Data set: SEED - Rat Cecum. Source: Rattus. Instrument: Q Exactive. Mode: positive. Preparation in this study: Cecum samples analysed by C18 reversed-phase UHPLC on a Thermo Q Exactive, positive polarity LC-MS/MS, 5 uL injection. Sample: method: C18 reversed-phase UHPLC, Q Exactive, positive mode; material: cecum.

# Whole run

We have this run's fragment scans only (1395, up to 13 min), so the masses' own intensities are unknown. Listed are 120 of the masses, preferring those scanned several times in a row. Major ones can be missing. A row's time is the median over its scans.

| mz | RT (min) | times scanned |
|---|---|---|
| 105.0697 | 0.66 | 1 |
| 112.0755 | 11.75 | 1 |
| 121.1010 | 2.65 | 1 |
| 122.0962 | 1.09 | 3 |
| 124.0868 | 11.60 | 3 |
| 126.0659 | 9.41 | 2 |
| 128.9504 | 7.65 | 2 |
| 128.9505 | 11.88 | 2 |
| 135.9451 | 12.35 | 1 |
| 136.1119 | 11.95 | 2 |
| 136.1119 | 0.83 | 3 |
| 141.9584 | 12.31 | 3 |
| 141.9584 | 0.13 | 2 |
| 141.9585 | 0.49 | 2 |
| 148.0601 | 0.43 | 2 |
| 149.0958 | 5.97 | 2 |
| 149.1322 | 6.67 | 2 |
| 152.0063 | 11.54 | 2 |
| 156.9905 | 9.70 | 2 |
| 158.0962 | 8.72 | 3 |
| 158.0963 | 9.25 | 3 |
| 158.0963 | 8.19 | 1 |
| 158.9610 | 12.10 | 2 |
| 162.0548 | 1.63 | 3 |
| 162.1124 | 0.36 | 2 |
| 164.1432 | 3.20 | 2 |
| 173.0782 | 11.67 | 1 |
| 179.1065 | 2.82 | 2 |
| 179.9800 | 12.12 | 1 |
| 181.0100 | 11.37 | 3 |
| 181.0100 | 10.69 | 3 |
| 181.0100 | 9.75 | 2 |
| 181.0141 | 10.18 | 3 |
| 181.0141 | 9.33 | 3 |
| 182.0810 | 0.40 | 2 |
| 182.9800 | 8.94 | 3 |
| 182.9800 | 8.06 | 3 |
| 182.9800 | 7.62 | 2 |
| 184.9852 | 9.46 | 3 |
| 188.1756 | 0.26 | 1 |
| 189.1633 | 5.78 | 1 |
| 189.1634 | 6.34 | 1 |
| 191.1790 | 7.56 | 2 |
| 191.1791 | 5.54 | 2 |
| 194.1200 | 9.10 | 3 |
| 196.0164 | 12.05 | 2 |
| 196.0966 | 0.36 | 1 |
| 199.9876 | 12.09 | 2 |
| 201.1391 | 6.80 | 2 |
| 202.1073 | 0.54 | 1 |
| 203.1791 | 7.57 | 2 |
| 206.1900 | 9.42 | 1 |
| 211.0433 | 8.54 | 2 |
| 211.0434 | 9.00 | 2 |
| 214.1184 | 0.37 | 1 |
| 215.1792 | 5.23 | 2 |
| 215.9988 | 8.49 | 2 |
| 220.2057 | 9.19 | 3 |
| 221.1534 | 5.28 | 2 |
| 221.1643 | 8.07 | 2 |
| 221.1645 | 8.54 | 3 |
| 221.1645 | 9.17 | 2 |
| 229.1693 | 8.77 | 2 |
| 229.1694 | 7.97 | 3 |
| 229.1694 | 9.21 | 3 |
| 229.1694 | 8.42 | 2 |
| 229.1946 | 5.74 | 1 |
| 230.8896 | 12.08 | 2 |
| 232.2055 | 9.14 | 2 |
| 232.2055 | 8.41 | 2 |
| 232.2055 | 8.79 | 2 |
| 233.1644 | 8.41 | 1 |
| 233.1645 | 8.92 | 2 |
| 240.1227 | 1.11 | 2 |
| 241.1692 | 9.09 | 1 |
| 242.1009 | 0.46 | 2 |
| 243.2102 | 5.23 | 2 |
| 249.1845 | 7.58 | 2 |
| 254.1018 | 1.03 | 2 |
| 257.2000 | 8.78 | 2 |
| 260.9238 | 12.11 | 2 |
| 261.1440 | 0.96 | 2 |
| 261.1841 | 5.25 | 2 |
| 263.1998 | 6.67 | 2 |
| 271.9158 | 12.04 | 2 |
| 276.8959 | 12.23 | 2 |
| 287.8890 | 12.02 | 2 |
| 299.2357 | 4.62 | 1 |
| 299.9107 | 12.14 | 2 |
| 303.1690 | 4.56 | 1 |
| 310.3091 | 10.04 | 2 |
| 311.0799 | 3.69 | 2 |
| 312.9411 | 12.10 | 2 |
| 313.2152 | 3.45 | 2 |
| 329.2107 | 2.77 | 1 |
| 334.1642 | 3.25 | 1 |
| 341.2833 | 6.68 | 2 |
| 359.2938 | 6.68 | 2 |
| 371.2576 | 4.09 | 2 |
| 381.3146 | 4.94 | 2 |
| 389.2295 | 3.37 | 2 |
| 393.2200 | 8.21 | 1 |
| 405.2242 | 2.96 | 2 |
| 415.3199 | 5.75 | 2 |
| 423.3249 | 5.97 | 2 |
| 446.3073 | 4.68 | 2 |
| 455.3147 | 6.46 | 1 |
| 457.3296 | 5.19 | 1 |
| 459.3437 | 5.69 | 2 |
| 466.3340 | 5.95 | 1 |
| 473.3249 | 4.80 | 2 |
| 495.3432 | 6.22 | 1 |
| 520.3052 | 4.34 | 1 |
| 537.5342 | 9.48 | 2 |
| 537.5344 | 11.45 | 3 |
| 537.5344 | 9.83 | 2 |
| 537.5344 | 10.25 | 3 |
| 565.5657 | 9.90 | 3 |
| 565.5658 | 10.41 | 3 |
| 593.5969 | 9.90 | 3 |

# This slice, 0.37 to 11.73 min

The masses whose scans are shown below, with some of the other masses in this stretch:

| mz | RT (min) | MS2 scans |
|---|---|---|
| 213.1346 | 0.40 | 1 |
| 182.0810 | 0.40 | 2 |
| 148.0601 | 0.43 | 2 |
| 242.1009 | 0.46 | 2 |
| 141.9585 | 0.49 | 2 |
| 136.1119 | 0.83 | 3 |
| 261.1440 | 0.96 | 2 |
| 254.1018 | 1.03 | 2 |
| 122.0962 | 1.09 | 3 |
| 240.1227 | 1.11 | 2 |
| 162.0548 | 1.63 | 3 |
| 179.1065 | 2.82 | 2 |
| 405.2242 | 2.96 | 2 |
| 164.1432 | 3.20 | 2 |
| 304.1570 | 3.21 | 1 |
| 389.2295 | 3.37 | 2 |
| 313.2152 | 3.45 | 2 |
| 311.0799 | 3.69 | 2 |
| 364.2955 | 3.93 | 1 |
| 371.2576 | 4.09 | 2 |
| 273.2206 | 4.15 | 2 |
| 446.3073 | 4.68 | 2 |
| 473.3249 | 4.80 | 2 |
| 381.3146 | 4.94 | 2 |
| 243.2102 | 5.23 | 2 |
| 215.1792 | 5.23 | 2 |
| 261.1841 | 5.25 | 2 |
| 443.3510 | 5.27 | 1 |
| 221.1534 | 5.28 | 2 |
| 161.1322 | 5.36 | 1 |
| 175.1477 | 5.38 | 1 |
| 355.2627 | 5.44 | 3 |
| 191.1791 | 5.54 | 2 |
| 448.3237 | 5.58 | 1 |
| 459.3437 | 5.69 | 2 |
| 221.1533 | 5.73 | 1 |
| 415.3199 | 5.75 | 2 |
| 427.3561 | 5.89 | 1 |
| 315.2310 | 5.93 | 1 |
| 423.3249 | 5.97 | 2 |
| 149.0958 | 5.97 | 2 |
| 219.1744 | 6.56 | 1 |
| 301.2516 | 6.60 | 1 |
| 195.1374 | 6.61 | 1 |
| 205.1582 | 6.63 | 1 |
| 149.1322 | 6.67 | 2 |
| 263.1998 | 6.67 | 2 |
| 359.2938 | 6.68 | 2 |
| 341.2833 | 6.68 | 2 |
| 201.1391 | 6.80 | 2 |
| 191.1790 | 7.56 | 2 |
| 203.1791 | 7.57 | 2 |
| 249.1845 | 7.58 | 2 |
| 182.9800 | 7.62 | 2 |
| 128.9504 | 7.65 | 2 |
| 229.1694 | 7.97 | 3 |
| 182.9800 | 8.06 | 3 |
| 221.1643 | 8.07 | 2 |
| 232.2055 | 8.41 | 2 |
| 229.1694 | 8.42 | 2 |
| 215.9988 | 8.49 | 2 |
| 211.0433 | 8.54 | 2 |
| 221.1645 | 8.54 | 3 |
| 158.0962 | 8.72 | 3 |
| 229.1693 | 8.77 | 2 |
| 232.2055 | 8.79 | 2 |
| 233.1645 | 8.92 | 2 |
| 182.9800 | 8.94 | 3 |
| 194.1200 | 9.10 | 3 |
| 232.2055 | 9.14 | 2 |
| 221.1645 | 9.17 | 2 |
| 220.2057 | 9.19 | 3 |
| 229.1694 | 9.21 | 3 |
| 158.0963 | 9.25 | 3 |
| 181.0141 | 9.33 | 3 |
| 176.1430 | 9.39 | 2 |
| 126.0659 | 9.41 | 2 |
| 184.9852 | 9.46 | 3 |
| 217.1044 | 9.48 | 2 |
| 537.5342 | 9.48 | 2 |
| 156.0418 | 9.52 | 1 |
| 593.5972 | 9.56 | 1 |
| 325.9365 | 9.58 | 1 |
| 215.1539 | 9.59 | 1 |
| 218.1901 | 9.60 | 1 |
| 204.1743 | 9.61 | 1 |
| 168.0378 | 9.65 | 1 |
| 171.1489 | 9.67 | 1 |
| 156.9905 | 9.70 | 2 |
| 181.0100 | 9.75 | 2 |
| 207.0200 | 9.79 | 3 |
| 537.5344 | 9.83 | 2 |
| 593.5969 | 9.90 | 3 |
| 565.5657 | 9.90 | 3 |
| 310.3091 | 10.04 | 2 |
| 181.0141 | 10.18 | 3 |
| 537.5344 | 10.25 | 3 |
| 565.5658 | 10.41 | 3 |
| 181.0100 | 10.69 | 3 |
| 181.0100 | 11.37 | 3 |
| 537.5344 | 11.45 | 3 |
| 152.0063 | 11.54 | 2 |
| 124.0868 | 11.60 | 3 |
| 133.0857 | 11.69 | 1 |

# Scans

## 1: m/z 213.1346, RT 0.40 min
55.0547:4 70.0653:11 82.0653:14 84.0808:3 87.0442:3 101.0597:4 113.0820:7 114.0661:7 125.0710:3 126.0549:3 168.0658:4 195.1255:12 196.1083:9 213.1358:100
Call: Composition C9H17N4O2+; not identified further.
Fragment ions: 55.0547 C4H7+ | 70.0653 C4H8N+ | 82.0653 C5H8N+ | 84.0808 C5H10N+ | 87.0442 C4H7O2+ | 101.0597 C5H9O2+ | 113.0820 C4H9N4+ | 114.0661 C4H8N3O+ (loss of C5H9NO) | 125.0710 C6H9N2O+ (loss of C3H8N2O) | 126.0549 C6H8NO2+ (loss of C3H9N3) | 196.1083 C9H14N3O2+ (loss of NH3) | 213.1358 C9H17N4O2+ (precursor)

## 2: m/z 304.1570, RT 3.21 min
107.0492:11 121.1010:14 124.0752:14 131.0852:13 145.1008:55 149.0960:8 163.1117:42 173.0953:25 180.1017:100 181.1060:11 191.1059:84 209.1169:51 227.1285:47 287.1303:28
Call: Composition C14H26NO4S+; not identified further.
Fragment ions: 107.0492 C7H7O+ | 121.1010 C9H13+ | 131.0852 C10H11+ | 145.1008 C11H13+ | 149.0960 C10H13O+ | 163.1117 C11H15O+ | 173.0953 C12H13O+ | 180.1017 C10H14NO2+ | 191.1059 C12H15O2+ | 209.1169 C12H17O3+ | 227.1285 C12H19O4+ (loss of C2H7NS) | 287.1303 C14H23O4S+ (loss of NH3)

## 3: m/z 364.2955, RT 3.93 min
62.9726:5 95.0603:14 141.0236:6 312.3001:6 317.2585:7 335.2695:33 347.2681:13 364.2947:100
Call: Composition C21H38N3O2+; not identified further.
Fragment ions: 95.0603 C5H7N2+ | 317.2585 C20H33N2O+ (loss of CH5NO) | 335.2695 C20H35N2O2+ (loss of CH3N) | 347.2681 C21H35N2O2+ (loss of NH3) | 364.2947 C21H38N3O2+ (precursor)

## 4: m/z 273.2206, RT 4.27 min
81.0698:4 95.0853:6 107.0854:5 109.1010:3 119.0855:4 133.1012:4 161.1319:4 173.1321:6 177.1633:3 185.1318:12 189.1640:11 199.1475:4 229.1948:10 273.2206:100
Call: Composition C19H29O+; not identified further.
Fragment ions: 81.0698 C6H9+ | 95.0853 C7H11+ | 107.0854 C8H11+ | 109.1010 C8H13+ | 119.0855 C9H11+ | 133.1012 C10H13+ | 161.1319 C12H17+ | 173.1321 C13H17+ | 177.1633 C13H21+ (loss of C6H8O) | 185.1318 C14H17+ (loss of C5H12O) | 189.1640 C14H21+ (loss of C5H8O) | 199.1475 C15H19+ (loss of C4H10O) | 229.1948 C17H25+ (loss of C2H4O) | 273.2206 C19H29O+ (precursor)

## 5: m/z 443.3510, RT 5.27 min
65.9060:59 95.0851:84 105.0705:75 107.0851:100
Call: Composition C29H47O3+; not identified further.
Fragment ions: 95.0851 C7H11+ | 105.0705 C8H9+ | 107.0851 C8H11+

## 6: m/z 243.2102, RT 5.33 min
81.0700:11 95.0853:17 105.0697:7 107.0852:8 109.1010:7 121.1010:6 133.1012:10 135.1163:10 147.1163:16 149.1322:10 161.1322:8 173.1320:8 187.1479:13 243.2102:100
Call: Composition C18H27+; not identified further.
Fragment ions: 81.0700 C6H9+ | 95.0853 C7H11+ | 105.0697 C8H9+ | 107.0852 C8H11+ | 109.1010 C8H13+ | 121.1010 C9H13+ | 133.1012 C10H13+ | 135.1163 C10H15+ | 147.1163 C11H15+ (loss of C7H12) | 149.1322 C11H17+ (loss of C7H10) | 161.1322 C12H17+ (loss of C6H10) | 173.1320 C13H17+ (loss of C5H10) | 187.1479 C14H19+ (loss of C4H8) | 243.2102 C18H27+ (precursor)

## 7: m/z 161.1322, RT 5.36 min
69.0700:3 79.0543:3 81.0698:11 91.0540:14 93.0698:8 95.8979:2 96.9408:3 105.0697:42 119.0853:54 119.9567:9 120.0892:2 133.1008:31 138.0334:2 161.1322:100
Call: Composition C12H17+; not identified further.
Fragment ions: 69.0700 C5H9+ (loss of C7H8) | 79.0543 C6H7+ (loss of C6H10) | 81.0698 C6H9+ (loss of C6H8) | 91.0540 C7H7+ (loss of C5H10) | 93.0698 C7H9+ (loss of C5H8) | 105.0697 C8H9+ (loss of C4H8) | 119.0853 C9H11+ (loss of C3H6) | 133.1008 C10H13+ (loss of C2H4) | 161.1322 C12H17+ (precursor)

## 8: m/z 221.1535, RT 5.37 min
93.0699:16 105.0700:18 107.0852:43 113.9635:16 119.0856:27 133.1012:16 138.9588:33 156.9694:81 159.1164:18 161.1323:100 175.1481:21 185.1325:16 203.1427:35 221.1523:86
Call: C14H21O2+; most likely C14H20O2 as [M+H]+. No structure assigned.
Candidates for C14H20O2 [M+H]+, with the chance of each: C=C1CCCC2(C)CC3OC(=O)CC3CC12, p=10% | not listed, p=90%
Fragment ions: 93.0699 C7H9+ | 105.0700 C8H9+ | 107.0852 C8H11+ | 119.0856 C9H11+ | 133.1012 C10H13+ (loss of C4H8O2) | 159.1164 C12H15+ (loss of C2H6O2) | 161.1323 C12H17+ (loss of C2H4O2) | 175.1481 C13H19+ (loss of CH2O2) | 185.1325 C14H17+ (loss of 2 H2O) | 203.1427 C14H19O+ (loss of H2O) | 221.1523 C14H21O2+ (precursor)

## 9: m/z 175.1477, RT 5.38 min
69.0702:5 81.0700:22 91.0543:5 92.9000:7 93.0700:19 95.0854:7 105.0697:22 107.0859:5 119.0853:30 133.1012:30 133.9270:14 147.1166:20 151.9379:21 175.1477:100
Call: Composition C13H19+; not identified further.
Fragment ions: 69.0702 C5H9+ | 81.0700 C6H9+ (loss of C7H10) | 91.0543 C7H7+ (loss of C6H12) | 93.0700 C7H9+ (loss of C6H10) | 95.0854 C7H11+ (loss of C6H8) | 105.0697 C8H9+ (loss of C5H10) | 107.0859 C8H11+ (loss of C5H8) | 119.0853 C9H11+ (loss of C4H8) | 133.1012 C10H13+ (loss of C3H6) | 147.1166 C11H15+ (loss of C2H4) | 175.1477 C13H19+ (precursor)

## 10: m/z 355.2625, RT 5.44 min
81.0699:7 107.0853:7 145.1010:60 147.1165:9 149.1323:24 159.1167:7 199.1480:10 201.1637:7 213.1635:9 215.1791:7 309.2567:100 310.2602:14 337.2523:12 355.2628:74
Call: Composition C24H35O2+; not identified further. Likely class: Steroids and steroid derivatives.
Fragment ions: 81.0699 C6H9+ | 107.0853 C8H11+ | 145.1010 C11H13+ | 147.1165 C11H15+ | 149.1323 C11H17+ | 159.1167 C12H15+ | 199.1480 C15H19+ | 201.1637 C15H21+ | 213.1635 C16H21+ | 215.1791 C16H23+ | 309.2567 C23H33+ (loss of CH2O2) | 337.2523 C24H33O+ (loss of H2O) | 355.2628 C24H35O2+ (precursor)

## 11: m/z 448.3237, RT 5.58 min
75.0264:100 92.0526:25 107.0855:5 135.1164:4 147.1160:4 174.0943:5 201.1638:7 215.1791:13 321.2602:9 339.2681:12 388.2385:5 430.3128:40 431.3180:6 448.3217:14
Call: Ion formula probably C27H46NO2S+.
Fragment ions: 75.0264 C3H7S+ | 92.0526 C3H10NS+ | 107.0855 C8H11+ | 135.1164 C10H15+ | 147.1160 C11H15+ | 174.0943 C8H16NOS+ | 201.1638 C15H21+ | 215.1791 C16H23+ | 321.2602 C21H37S+ | 339.2681 C24H35O+ | 430.3128 C27H44NOS+ (loss of H2O) | 448.3217 C27H46NO2S+ (precursor)

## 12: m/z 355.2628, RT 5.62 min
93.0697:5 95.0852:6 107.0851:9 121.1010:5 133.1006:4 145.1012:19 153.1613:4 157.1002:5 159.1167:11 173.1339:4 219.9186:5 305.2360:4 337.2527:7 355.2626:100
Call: Composition C24H35O2+; not identified further.
Fragment ions: 93.0697 C7H9+ | 95.0852 C7H11+ | 107.0851 C8H11+ | 121.1010 C9H13+ | 133.1006 C10H13+ | 145.1012 C11H13+ | 157.1002 C12H13+ | 159.1167 C12H15+ | 337.2527 C24H33O+ (loss of H2O) | 355.2626 C24H35O2+ (precursor)

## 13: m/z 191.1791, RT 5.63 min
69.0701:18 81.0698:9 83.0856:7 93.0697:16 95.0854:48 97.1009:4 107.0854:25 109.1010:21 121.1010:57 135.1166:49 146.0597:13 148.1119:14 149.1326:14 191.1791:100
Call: Composition C14H23+; not identified further.
Fragment ions: 69.0701 C5H9+ | 81.0698 C6H9+ | 83.0856 C6H11+ | 93.0697 C7H9+ (loss of C7H14) | 95.0854 C7H11+ (loss of C7H12) | 97.1009 C7H13+ (loss of C7H10) | 107.0854 C8H11+ (loss of C6H12) | 109.1010 C8H13+ (loss of C6H10) | 121.1010 C9H13+ (loss of C5H10) | 135.1166 C10H15+ (loss of C4H8) | 149.1326 C11H17+ (loss of C3H6) | 191.1791 C14H23+ (precursor)

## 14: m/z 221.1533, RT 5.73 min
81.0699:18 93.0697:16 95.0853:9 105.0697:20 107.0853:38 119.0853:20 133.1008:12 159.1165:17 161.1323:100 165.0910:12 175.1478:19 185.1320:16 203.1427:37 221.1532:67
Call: C14H21O2+; most likely C14H20O2 as [M+H]+. No structure assigned.
Fragment ions: 81.0699 C6H9+ | 93.0697 C7H9+ | 95.0853 C7H11+ | 105.0697 C8H9+ | 107.0853 C8H11+ | 119.0853 C9H11+ | 133.1008 C10H13+ (loss of C4H8O2) | 159.1165 C12H15+ (loss of C2H6O2) | 161.1323 C12H17+ (loss of C2H4O2) | 165.0910 C10H13O2+ (loss of C4H8) | 175.1478 C13H19+ (loss of CH2O2) | 185.1320 C14H17+ (loss of 2 H2O) | 203.1427 C14H19O+ (loss of H2O) | 221.1532 C14H21O2+ (precursor)

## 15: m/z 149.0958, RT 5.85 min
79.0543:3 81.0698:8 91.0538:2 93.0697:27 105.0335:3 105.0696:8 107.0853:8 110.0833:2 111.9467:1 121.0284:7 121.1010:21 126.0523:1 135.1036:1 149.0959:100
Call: Composition C10H13O+; not identified further.
Fragment ions: 79.0543 C6H7+ (loss of C4H6O) | 81.0698 C6H9+ (loss of C4H4O) | 91.0538 C7H7+ (loss of C3H6O) | 93.0697 C7H9+ (loss of C3H4O) | 105.0335 C7H5O+ (loss of C3H8) | 105.0696 C8H9+ (loss of C2H4O) | 107.0853 C8H11+ (loss of C2H2O) | 121.1010 C9H13+ (loss of CO) | 149.0959 C10H13O+ (precursor)

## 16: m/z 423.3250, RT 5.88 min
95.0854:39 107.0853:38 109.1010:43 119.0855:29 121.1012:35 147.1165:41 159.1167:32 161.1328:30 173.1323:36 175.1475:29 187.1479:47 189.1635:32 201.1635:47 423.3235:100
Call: Composition C29H43O2+; not identified further.
Fragment ions: 95.0854 C7H11+ | 107.0853 C8H11+ | 109.1010 C8H13+ | 119.0855 C9H11+ | 121.1012 C9H13+ | 147.1165 C11H15+ | 159.1167 C12H15+ | 161.1328 C12H17+ | 173.1323 C13H17+ | 175.1475 C13H19+ | 187.1479 C14H19+ | 189.1635 C14H21+ | 201.1635 C15H21+ | 423.3235 C29H43O2+ (precursor)

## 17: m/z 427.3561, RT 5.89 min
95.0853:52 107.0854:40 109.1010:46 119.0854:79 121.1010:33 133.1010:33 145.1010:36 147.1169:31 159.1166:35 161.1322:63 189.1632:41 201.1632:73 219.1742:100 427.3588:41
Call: Level 3: related to the [M+H]+ ion of 3-Hydroxy-11-ursen-28,13-olide, CC1CCC23CCC4(C)C5(C)CCC6C(C)(C)C(O)CCC6(C)C5C=CC4(OC2=O)C3C1C, with -CO (-27.9949 Da). That gives C29H46O2 ([M+H]+). The scaffold is a hypothesis.
Fragment ions: 95.0853 C7H11+ | 107.0854 C8H11+ | 109.1010 C8H13+ | 119.0854 C9H11+ | 121.1010 C9H13+ | 133.1010 C10H13+ | 145.1010 C11H13+ | 147.1169 C11H15+ | 159.1166 C12H15+ | 161.1322 C12H17+ | 189.1632 C14H21+ | 201.1632 C15H21+ | 219.1742 C15H23O+ | 427.3588 C29H47O2+ (precursor)

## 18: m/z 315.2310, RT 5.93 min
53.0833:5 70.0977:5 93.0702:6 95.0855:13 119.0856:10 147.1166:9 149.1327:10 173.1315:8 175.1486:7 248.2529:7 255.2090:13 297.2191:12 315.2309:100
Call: Composition C21H31O2+; not identified further.
Candidates for C21H32O3 [M+H-H2O]+, with the chance of each: C=C1CCC2C(CCC3C(C)(C(=O)OC)CCCC23C)C1CC=O, p=10% | not listed, p=90%
Fragment ions: 93.0702 C7H9+ | 95.0855 C7H11+ | 119.0856 C9H11+ | 147.1166 C11H15+ | 149.1327 C11H17+ | 173.1315 C13H17+ | 175.1486 C13H19+ | 315.2309 C21H31O2+ (precursor)

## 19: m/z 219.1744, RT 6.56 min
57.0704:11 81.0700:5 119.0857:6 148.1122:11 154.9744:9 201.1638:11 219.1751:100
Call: Ion formula probably C15H23O+.
Candidates for C15H22O [M+H]+, with the chance of each: pentalen-13-al, CC1CCC2C(C=O)=CC3CC(C)(C)CC132, p=9% | pentacyclo[6.5.1.13,6.02,7.09,13]pentadecan-9-ol, OC12CCCC1C1CC2C2C3CCC(C3)C12, p=4% | not listed, p=87%
Fragment ions: 57.0704 C4H9+ | 81.0700 C6H9+ | 119.0857 C9H11+ | 201.1638 C15H21+ (loss of H2O) | 219.1751 C15H23O+ (precursor)

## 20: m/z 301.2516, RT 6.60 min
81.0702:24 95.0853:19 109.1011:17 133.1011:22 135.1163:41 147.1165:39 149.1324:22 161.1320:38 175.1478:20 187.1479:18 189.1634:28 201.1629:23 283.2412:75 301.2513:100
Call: Level 3: related to the [M+H]+ ion of 2-Androstenone, CC12CCC3C(CCC4CC=CCC43C)C1CCC2=O, with +C2H4 (+28.0313 Da). That gives C21H32O ([M+H]+). The link is tentative.
Fragment ions: 81.0702 C6H9+ | 95.0853 C7H11+ | 109.1011 C8H13+ | 133.1011 C10H13+ | 135.1163 C10H15+ | 147.1165 C11H15+ | 149.1324 C11H17+ | 161.1320 C12H17+ | 175.1478 C13H19+ | 187.1479 C14H19+ | 189.1634 C14H21+ | 201.1629 C15H21+ | 283.2412 C21H31+ (loss of H2O) | 301.2513 C21H33O+ (precursor)

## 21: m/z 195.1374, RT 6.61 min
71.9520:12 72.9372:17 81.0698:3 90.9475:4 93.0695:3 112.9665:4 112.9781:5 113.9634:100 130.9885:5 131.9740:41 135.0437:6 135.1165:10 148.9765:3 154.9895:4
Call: C12H19O2+; most likely C12H18O2 as [M+H]+. No structure assigned. Much of the strong signal is not assigned to this ion.

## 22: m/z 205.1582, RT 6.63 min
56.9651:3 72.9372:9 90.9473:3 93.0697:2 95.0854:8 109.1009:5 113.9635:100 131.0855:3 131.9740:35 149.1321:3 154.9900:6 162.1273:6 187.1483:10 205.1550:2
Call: Composition C14H21O+; not identified further. Much of the strong signal is not assigned to this ion.

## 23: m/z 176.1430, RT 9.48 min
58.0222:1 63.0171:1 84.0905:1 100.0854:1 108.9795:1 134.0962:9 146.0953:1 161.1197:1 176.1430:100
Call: Composition C12H18N+; not identified further. A better scan would help confirm this.
Fragment ions: 134.0962 C9H12N+ (loss of C3H6) | 146.0953 C10H12N+ (loss of C2H6) | 161.1197 C11H15N+• | 176.1430 C12H18N+ (precursor)

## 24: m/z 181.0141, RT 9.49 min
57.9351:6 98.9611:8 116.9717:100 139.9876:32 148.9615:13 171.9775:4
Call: Likely inorganic or metal-containing ion.

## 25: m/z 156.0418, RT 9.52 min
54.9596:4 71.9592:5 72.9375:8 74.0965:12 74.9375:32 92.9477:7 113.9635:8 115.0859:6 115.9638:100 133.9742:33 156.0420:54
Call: Likely inorganic or metal-containing ion.

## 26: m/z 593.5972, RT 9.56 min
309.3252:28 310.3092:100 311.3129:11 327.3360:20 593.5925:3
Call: [M+H]+ of C38H76N2O2; probably CCCCCCCCCCCCCCCCCC(=O)NCCNC(=O)CCCCCCCCCCCCCCCCC or a near isomer. Likely class: Fatty Acyls.
Fragment ions: 309.3252 C20H41N2+ | 310.3092 C20H40NO+ | 327.3360 C20H43N2O+ | 593.5925 C38H77N2O2+ (precursor)

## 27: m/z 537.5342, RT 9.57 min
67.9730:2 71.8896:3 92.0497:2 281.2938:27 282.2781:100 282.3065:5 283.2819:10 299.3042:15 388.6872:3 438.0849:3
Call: [M+H]+ of C34H68N2O2; a weak lead is N-[2-(hexadecanoylamino)ethyl]hexadecanamide, CCCCCCCCCCCCCCCC(=O)NCCNC(=O)CCCCCCCCCCCCCCC or something close to it.
Fragment ions: 281.2938 C18H37N2+ | 282.2781 C18H36NO+ | 299.3042 C18H39N2O+

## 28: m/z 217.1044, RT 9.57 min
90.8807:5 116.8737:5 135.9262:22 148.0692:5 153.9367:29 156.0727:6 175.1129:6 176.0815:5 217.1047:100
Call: Likely inorganic or metal-containing ion. A better scan would help confirm this.

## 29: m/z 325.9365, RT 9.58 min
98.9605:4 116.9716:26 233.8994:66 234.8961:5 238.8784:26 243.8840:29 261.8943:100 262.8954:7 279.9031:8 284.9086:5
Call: Likely inorganic or metal-containing ion.

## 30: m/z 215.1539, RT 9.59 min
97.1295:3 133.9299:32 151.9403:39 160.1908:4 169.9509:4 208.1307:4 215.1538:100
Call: Likely inorganic or metal-containing ion.

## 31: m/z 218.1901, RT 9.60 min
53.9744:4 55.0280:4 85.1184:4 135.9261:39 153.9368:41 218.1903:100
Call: Ion formula probably C15H24N+.

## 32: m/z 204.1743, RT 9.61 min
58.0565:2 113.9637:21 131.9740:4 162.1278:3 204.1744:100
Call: Ion formula probably C14H22N+. A better scan would help confirm this.

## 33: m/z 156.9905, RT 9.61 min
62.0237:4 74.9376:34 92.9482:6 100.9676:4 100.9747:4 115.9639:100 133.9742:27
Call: Likely inorganic or metal-containing ion.

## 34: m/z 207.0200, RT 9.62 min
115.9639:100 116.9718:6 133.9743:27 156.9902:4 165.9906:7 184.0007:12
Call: Likely inorganic or metal-containing ion. A better scan would help confirm this.

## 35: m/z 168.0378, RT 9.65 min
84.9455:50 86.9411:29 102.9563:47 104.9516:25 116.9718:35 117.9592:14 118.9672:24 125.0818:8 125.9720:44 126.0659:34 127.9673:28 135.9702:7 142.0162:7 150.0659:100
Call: Likely inorganic or metal-containing ion. A better scan would help confirm this.

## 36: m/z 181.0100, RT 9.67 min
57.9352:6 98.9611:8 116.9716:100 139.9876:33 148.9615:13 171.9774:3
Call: Likely inorganic or metal-containing ion.

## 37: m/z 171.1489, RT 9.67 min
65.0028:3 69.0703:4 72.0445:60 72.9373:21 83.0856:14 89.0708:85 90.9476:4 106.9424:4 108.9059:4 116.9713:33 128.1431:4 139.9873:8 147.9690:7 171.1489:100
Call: [M+H]+ of C9H18N2O; best candidate, uncertain: 3-Cyclohexyl-1,1-dimethylurea, CN(C)C(=O)NC1CCCCC1.
Candidates for C9H18N2O [M+H]+, with the chance of each: 3-Cyclohexyl-1,1-dimethylurea, CN(C)C(=O)NC1CCCCC1, p=58% | not listed, p=42%
Fragment ions: 69.0703 C5H9+ | 72.0445 C3H6NO+ (loss of C6H13N) | 83.0856 C6H11+ (loss of C3H8N2O) | 89.0708 C3H9N2O+ (loss of C6H10) | 128.1431 C8H18N+ (loss of HNCO) | 171.1489 C9H19N2O+ (precursor)

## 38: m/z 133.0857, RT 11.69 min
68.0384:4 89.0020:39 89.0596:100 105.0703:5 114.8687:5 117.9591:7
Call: Composition C6H13O3+; not identified further. Possibly formed in the source.
Fragment ions: 89.0596 C4H9O2+ (loss of C2H4O)

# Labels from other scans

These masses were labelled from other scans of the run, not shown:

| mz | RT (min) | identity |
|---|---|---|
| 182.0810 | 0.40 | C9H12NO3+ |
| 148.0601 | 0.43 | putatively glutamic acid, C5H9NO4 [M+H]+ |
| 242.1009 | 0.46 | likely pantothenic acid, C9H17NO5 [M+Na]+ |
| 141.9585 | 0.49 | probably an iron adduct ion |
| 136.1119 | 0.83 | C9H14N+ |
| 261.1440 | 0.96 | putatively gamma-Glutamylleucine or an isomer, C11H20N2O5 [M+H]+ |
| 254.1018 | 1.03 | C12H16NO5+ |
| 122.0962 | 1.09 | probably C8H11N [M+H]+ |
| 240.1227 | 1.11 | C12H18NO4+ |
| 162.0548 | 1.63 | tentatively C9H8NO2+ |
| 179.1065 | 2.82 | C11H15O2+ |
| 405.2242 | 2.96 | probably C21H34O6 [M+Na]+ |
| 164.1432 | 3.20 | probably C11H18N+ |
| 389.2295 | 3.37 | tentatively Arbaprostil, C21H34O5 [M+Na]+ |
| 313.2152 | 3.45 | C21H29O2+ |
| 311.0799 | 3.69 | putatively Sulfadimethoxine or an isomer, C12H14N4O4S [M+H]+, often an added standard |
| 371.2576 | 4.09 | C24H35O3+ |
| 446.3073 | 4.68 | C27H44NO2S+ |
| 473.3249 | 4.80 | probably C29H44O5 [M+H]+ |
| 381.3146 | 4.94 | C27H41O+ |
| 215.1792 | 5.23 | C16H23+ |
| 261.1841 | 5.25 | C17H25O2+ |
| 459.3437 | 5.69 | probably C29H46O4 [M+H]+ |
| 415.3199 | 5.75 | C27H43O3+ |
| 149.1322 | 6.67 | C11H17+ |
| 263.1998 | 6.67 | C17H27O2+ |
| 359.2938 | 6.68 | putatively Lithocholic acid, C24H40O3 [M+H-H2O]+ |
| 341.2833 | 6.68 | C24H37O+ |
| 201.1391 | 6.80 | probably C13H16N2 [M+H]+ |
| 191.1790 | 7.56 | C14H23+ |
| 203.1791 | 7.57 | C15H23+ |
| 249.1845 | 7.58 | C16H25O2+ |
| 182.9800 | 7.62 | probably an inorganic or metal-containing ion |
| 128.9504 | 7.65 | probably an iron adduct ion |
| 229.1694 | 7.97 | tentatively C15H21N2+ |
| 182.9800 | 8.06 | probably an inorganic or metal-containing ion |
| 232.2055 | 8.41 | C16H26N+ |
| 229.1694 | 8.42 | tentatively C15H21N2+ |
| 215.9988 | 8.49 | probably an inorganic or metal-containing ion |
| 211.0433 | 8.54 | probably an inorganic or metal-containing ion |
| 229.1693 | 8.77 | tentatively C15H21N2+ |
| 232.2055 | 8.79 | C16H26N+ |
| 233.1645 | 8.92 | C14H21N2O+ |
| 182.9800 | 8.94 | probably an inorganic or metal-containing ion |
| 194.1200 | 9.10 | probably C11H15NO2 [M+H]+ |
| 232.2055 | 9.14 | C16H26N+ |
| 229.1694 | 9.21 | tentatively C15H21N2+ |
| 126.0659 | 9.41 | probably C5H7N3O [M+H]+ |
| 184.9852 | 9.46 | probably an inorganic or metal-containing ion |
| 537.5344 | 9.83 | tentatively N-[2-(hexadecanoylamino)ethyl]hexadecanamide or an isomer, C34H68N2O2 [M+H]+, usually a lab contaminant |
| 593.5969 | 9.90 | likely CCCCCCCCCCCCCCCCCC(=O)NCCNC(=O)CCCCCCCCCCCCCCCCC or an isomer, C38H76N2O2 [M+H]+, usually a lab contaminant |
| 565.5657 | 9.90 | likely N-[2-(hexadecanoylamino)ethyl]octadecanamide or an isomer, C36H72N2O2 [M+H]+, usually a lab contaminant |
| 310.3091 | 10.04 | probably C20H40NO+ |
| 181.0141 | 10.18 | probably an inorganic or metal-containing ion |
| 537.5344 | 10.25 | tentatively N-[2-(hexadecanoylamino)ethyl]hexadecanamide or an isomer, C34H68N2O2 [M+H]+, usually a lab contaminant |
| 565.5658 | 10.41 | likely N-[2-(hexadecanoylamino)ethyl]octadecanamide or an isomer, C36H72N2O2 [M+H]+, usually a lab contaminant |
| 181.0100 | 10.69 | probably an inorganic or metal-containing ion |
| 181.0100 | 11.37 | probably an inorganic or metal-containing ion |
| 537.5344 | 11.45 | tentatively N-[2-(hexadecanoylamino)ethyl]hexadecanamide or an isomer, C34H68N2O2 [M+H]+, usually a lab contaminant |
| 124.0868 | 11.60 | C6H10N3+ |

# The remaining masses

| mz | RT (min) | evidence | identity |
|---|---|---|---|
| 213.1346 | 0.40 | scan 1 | C9H17N4O2+ |
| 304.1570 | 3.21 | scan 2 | C14H26NO4S+ |
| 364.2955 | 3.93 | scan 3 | C21H38N3O2+ |
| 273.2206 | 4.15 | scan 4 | C19H29O+ |
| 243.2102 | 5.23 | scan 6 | C18H27+ |
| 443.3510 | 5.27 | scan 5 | C29H47O3+ |
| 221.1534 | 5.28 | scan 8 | probably C14H20O2 [M+H]+ |
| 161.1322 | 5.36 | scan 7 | C12H17+ |
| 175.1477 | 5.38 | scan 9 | C13H19+ |
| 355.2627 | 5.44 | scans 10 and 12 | C24H35O2+ |
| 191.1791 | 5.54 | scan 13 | C14H23+ |
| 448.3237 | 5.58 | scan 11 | tentatively C27H46NO2S+ |
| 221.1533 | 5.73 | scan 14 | probably C14H20O2 [M+H]+ |
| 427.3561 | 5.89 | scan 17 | probably C29H46O2 [M+H]+ |
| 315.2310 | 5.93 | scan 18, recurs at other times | C21H31O2+ (perhaps background, or a peak's tail) |
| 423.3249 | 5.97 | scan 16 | C29H43O2+ |
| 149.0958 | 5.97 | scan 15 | C10H13O+ |
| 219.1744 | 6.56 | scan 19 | tentatively C15H23O+ |
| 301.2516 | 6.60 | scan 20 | probably C21H32O [M+H]+ |
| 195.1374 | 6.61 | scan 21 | probably C12H18O2 [M+H]+ (the spectrum may be mixed) |
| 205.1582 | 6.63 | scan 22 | probably C14H21O+ (the spectrum may be mixed) |
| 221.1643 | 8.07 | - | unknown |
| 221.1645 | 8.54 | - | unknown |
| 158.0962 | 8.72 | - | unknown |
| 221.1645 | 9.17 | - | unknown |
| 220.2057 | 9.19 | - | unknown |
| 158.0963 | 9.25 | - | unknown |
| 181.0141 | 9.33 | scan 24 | probably an inorganic or metal-containing ion |
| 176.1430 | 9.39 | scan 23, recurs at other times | probably C12H18N+ (perhaps background, or a peak's tail) |
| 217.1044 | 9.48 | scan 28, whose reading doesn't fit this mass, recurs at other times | unknown (perhaps background, or a peak's tail) |
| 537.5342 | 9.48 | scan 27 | tentatively N-[2-(hexadecanoylamino)ethyl]hexadecanamide or an isomer, C34H68N2O2 [M+H]+, usually a lab contaminant |
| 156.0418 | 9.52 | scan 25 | probably an inorganic or metal-containing ion |
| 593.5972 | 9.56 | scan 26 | likely CCCCCCCCCCCCCCCCCC(=O)NCCNC(=O)CCCCCCCCCCCCCCCCC or an isomer, C38H76N2O2 [M+H]+, usually a lab contaminant |
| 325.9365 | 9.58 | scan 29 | probably an inorganic or metal-containing ion |
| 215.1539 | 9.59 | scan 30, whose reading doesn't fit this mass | unknown |
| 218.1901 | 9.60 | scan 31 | tentatively C15H24N+ |
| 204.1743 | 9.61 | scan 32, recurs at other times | tentatively C14H22N+ (perhaps background, or a peak's tail) |
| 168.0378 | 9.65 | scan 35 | probably an inorganic or metal-containing ion |
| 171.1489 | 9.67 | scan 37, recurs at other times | tentatively 3-Cyclohexyl-1,1-dimethylurea, C9H18N2O [M+H]+ (perhaps background, or a peak's tail) |
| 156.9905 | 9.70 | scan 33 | probably an inorganic or metal-containing ion |
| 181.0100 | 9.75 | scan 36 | probably an inorganic or metal-containing ion |
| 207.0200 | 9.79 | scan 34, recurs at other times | probably an inorganic or metal-containing ion (perhaps background, or a peak's tail) |
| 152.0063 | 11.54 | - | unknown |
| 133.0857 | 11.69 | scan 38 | C6H13O3+ |